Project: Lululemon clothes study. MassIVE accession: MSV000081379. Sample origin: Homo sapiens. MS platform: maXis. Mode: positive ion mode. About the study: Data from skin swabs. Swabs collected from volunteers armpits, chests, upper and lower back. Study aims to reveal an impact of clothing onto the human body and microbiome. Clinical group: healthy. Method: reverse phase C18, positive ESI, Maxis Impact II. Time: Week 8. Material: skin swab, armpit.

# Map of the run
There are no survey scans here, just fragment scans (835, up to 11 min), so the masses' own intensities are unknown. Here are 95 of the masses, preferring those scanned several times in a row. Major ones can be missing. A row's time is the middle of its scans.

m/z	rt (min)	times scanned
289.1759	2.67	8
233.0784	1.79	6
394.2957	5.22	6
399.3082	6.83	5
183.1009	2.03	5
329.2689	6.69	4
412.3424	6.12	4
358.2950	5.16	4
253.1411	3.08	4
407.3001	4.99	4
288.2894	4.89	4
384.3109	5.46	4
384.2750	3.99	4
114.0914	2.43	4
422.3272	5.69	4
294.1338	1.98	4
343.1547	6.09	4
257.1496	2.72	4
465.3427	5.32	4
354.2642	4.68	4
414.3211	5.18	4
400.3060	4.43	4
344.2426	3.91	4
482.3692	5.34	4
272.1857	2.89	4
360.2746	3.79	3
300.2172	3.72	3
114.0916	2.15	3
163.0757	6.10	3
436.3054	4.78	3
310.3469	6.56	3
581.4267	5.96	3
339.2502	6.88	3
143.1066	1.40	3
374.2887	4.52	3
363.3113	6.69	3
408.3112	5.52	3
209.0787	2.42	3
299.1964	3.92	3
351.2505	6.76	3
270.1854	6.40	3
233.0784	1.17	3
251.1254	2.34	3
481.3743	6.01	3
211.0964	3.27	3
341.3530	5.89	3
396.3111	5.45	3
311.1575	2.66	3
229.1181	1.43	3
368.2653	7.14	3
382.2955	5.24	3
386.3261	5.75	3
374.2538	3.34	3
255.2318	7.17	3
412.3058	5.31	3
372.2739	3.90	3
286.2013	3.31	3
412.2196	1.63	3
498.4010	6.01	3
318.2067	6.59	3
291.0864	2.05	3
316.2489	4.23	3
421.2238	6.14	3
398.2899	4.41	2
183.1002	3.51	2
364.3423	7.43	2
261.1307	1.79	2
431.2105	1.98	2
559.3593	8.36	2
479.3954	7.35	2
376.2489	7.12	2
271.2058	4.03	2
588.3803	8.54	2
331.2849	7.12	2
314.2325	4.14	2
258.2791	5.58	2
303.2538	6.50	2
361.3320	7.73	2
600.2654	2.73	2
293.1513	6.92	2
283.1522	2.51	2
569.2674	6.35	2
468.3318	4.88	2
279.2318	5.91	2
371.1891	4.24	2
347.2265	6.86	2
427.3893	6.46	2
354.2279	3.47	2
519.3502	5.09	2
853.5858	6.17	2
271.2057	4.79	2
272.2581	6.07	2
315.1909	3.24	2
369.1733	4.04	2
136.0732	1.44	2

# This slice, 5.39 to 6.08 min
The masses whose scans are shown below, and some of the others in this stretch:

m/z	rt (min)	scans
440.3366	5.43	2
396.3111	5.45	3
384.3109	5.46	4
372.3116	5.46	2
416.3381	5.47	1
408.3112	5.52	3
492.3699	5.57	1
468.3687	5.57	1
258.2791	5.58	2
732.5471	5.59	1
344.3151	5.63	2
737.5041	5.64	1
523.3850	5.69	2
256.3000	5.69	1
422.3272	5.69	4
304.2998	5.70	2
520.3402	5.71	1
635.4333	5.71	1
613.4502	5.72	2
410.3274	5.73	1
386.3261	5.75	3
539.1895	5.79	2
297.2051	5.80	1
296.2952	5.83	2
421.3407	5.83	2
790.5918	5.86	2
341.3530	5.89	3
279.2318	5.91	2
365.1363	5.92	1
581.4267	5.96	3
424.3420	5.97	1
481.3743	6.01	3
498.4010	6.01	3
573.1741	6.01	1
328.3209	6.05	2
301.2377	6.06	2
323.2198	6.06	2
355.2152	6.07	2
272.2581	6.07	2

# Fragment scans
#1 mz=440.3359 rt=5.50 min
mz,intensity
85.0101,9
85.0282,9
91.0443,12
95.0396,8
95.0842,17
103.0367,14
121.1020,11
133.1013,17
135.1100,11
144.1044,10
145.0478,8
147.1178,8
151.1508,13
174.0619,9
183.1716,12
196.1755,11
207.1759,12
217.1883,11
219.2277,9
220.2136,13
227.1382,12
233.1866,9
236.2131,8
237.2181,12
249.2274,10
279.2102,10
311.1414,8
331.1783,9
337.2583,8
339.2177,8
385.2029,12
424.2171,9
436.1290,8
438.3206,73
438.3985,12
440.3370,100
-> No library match. Formula: undetermined. Low-mass fragments fit 121.1020 C9H13+.

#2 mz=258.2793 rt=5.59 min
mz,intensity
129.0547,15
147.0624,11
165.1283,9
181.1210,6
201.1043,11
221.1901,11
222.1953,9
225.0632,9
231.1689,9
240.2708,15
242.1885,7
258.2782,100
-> The ion is C16H36NO+. A better scan would help confirm this.

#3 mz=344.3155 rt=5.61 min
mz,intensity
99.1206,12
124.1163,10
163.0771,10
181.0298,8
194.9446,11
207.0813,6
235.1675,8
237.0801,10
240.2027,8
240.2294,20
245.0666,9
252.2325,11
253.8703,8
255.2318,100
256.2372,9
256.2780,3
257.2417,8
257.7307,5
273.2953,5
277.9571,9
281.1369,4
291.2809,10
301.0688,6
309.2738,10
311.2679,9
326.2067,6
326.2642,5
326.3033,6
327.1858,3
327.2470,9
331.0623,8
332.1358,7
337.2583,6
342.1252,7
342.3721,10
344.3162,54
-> Best ion formula, uncertain: C20H42NO3+. Confidence 0.88.
Assigned peaks:
- 255.2318 C16H31O2+ loss of C4H11NO
- 326.3033 C20H40NO2+ loss of H2O
- 344.3162 C20H42NO3+ (precursor)

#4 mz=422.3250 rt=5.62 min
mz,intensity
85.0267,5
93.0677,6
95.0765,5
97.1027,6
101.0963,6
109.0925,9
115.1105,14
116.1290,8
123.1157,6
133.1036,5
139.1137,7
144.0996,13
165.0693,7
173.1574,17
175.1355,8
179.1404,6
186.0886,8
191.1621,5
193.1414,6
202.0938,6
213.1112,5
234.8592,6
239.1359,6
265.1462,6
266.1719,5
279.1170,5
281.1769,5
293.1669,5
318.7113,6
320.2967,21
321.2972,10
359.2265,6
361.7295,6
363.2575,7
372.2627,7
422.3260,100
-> Best ion formula, uncertain: C25H44NO4+. The call may need more than this one scan.

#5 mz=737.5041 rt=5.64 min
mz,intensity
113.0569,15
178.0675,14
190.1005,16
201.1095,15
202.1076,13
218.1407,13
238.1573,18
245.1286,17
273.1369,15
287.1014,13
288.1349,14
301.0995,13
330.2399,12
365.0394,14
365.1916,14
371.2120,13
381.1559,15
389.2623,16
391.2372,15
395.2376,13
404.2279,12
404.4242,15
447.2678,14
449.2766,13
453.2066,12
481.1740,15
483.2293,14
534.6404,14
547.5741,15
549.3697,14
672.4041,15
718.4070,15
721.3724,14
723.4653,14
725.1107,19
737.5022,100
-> Best ion formula, uncertain: C36H74NaO13+. This ion alone may not settle the call.

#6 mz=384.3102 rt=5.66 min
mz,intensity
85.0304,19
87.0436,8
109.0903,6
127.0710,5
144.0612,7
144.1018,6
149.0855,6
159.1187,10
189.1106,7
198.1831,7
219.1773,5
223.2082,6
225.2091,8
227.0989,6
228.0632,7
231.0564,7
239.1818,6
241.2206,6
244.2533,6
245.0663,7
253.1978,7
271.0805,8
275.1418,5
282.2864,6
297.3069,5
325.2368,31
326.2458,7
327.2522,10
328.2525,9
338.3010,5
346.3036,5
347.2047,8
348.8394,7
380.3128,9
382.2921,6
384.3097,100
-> Best ion formula, uncertain: C22H42NO4+.

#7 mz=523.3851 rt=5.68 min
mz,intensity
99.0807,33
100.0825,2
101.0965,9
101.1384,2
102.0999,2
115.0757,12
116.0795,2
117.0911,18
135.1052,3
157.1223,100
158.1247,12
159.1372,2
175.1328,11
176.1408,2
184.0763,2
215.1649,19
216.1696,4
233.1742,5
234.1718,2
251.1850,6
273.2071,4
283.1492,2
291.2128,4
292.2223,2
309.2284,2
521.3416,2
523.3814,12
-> C27H55O9+; most likely C27H54O9 as [M+H]+. No structure assigned. Confidence 0.95.
Assigned peaks:
- 99.0807 C6H11O+
- 101.0965 C6H13O+
- 115.0757 C6H11O2+
- 117.0911 C6H13O2+
- 157.1223 C9H17O2+
- 175.1328 C9H19O3+
- 215.1649 C12H23O3+
- 233.1742 C12H25O4+
- 251.1850 C12H27O5+
- 523.3814 C27H55O9+ (precursor)
Chance of each structure for C27H54O9 [M+H]+:
- C=CCOCC(C)OCC(C)OCC(C)OCC(C)OCC(C)OCC(C)OCC(C)OCC(C)O (in silico): 0.14
- C=CCOC(C)COC(C)COC(C)COC(C)COC(C)COC(C)COC(C)COC(C)CO (in silico): 0.04
- not listed: 0.82

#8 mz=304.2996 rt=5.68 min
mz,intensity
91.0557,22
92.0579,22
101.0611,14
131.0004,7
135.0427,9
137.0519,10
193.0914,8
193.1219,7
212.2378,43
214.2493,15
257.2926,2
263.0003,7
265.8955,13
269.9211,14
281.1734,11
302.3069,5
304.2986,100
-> The ion is C21H38N+.

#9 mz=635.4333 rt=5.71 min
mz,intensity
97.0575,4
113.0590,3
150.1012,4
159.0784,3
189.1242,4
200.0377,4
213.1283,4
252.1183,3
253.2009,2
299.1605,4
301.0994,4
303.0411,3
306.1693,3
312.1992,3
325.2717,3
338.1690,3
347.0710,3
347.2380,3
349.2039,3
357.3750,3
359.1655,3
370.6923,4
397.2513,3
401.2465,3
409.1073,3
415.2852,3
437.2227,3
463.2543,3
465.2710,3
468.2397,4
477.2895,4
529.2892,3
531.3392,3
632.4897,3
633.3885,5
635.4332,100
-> Best ion formula, uncertain: C31H64NaO11+. This ion alone may not settle the call.

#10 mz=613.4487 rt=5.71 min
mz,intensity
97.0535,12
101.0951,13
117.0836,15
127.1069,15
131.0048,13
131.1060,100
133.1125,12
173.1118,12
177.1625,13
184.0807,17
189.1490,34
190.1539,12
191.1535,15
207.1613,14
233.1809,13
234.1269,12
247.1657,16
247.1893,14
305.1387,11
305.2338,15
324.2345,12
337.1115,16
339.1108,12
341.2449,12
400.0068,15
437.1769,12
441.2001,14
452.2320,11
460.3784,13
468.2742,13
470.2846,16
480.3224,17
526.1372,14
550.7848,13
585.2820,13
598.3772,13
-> Best ion formula, uncertain: C31H65O11+. A better scan would help confirm this. Much of the strong signal is not assigned to this ion.

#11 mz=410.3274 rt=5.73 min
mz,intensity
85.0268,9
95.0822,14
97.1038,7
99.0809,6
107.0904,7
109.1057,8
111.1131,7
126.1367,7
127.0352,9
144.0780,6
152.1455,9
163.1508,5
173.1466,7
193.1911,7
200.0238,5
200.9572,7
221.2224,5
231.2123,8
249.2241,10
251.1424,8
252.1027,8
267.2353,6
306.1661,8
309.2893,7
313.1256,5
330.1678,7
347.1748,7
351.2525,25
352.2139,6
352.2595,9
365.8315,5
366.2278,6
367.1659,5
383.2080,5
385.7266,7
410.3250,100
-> Best ion formula, uncertain: C24H44NO4+.

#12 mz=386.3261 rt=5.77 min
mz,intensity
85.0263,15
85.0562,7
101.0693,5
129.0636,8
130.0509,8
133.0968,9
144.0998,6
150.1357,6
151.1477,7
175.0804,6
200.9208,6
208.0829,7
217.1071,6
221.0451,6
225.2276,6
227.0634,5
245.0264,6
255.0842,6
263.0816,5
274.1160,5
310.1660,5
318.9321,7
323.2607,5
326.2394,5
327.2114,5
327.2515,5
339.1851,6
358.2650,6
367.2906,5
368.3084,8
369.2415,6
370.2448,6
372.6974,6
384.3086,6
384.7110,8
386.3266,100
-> Best ion formula, uncertain: C22H44NO4+. A better scan would help confirm this.

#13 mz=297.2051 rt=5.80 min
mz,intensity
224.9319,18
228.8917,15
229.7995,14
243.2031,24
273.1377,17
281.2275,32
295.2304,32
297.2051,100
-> Best ion formula, uncertain: C15H30NaO4+. This ion alone may not settle the call.

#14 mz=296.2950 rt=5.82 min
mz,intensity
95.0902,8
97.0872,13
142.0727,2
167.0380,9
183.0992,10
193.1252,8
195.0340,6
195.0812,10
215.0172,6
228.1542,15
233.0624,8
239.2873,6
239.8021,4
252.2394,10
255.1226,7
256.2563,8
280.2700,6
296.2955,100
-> Best ion formula, uncertain: C19H38NO+. May be an in-source fragment.

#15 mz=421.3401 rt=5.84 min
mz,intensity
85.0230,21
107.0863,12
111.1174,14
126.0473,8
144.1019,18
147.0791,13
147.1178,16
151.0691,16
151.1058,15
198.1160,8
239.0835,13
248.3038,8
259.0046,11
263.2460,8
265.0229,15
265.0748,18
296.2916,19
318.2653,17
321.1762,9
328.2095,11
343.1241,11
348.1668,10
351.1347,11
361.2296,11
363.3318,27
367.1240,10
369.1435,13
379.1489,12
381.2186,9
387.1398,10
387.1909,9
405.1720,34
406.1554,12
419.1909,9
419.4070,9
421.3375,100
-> The ion is C23H46N2NaO3+. This ion alone may not settle the call.

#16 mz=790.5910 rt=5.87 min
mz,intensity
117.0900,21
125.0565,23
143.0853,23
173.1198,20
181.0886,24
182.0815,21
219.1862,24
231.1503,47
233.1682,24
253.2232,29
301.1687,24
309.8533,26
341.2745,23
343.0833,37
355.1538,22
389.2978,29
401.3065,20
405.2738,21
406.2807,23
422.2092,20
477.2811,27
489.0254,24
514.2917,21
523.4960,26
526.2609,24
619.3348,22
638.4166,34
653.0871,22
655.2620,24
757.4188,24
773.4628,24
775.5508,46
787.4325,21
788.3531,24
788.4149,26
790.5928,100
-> Best ion formula, uncertain: C39H84NO14+. This ion alone may not settle the call. Much of the strong signal is not assigned to this ion.

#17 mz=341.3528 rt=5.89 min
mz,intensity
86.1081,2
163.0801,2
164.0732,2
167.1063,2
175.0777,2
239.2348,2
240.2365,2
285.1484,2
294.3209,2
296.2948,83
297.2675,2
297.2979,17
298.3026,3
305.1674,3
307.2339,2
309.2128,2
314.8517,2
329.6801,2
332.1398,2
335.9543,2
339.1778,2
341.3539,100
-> Tentatively N-[3-(dimethylamino)propyl]hexadecanamide, CCCCCCCCCCCCCCCC(=O)NCCCN(C)C or a related isomer (C21H44N2O, [M+H]+). A better scan would help confirm this. Confidence 0.69.
Assigned peaks:
- 296.2948 C19H38NO+ loss of C2H7N
- 341.3539 C21H45N2O+ (precursor)

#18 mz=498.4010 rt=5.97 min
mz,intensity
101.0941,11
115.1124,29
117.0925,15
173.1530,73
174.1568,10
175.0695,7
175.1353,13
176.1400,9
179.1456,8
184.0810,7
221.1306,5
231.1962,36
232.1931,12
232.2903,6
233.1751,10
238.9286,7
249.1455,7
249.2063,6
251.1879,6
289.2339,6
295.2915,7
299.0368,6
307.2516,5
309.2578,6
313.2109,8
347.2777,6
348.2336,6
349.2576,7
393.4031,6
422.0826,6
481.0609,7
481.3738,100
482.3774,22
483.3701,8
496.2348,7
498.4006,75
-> C25H56NO8+; most likely C25H52O8 as [M+NH4]+. No structure assigned. Confidence 0.94.
Assigned peaks:
- 115.1124 C7H15O+
- 117.0925 C6H13O2+
- 173.1530 C10H21O2+
- 184.0810 C5H14NO6+
- 231.1962 C13H27O3+
- 232.1931 C12H26NO3+
- 233.1751 C12H25O4+
- 249.2063 C13H29O4+
- 307.2516 C16H35O5+
- 481.3738 C25H53O8+ loss of NH3
- 498.4006 C25H56NO8+ (precursor)

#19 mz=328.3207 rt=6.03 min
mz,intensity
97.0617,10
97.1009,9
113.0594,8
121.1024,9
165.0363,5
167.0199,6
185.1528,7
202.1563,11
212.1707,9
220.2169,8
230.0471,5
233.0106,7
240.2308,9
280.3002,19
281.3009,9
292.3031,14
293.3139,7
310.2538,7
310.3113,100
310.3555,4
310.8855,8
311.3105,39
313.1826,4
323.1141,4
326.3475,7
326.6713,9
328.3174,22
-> The ion is C20H42NO2+. Confidence 0.94.
Assigned peaks:
- 97.1009 C7H13+
- 113.0594 C6H9O2+
- 121.1024 C9H13+
- 185.1528 C11H21O2+
- 240.2308 C15H30NO+ loss of C5H12O
- 280.3002 C19H38N+ loss of CH4O2
- 292.3031 C20H38N+ loss of 2 H2O
- 310.3113 C20H40NO+ loss of H2O
- 328.3174 C20H42NO2+ (precursor)

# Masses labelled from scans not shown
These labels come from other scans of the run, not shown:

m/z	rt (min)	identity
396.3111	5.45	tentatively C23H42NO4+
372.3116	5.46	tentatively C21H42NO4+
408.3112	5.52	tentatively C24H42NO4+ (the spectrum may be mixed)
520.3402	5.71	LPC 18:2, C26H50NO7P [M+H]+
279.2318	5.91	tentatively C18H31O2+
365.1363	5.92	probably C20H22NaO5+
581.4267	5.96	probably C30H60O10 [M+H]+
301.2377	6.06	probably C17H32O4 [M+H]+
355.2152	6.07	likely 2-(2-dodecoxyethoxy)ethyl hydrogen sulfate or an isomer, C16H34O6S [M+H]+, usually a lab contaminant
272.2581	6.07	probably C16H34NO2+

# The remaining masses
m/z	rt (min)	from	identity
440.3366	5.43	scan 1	not assigned
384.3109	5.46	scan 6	tentatively C22H42NO4+
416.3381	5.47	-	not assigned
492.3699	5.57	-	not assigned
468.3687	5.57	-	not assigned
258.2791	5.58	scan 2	probably C16H36NO+
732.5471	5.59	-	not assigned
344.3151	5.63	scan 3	tentatively C20H42NO3+
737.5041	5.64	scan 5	tentatively C36H74NaO13+
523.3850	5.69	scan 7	probably C27H54O9 [M+H]+
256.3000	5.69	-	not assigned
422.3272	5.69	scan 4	tentatively C25H44NO4+
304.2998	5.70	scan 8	probably C21H38N+
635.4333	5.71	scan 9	tentatively C31H64NaO11+
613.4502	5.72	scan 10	tentatively C31H65O11+ (the spectrum may be mixed)
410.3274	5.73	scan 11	tentatively C24H44NO4+
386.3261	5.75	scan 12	tentatively C22H44NO4+
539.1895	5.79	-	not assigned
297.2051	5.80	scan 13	tentatively C15H30NaO4+
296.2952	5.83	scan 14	tentatively C19H38NO+
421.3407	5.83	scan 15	probably C23H46N2NaO3+
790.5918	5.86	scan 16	tentatively C39H84NO14+ (the spectrum may be mixed)
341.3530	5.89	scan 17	tentatively N-[3-(dimethylamino)propyl]hexadecanamide or an isomer, C21H44N2O [M+H]+, usually a lab contaminant
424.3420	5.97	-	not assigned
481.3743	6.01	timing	probably [M+H]+ of the molecule that gives 498.4010 (C25H52O8)
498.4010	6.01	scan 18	probably C25H52O8 [M+NH4]+
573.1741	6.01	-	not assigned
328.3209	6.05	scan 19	C20H42NO2+
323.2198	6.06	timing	probably [M+Na]+ of the molecule that gives 301.2377 (C17H32O4)

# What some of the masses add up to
- At 6.01 min, 2 masses probably come from one molecule, C25H52O8: 498.4010 [M+NH4]+ and 481.3743 [M+H]+.
- At 6.06 min, 2 masses probably come from one molecule, C17H32O4: 301.2377 [M+H]+ and 323.2198 [M+Na]+.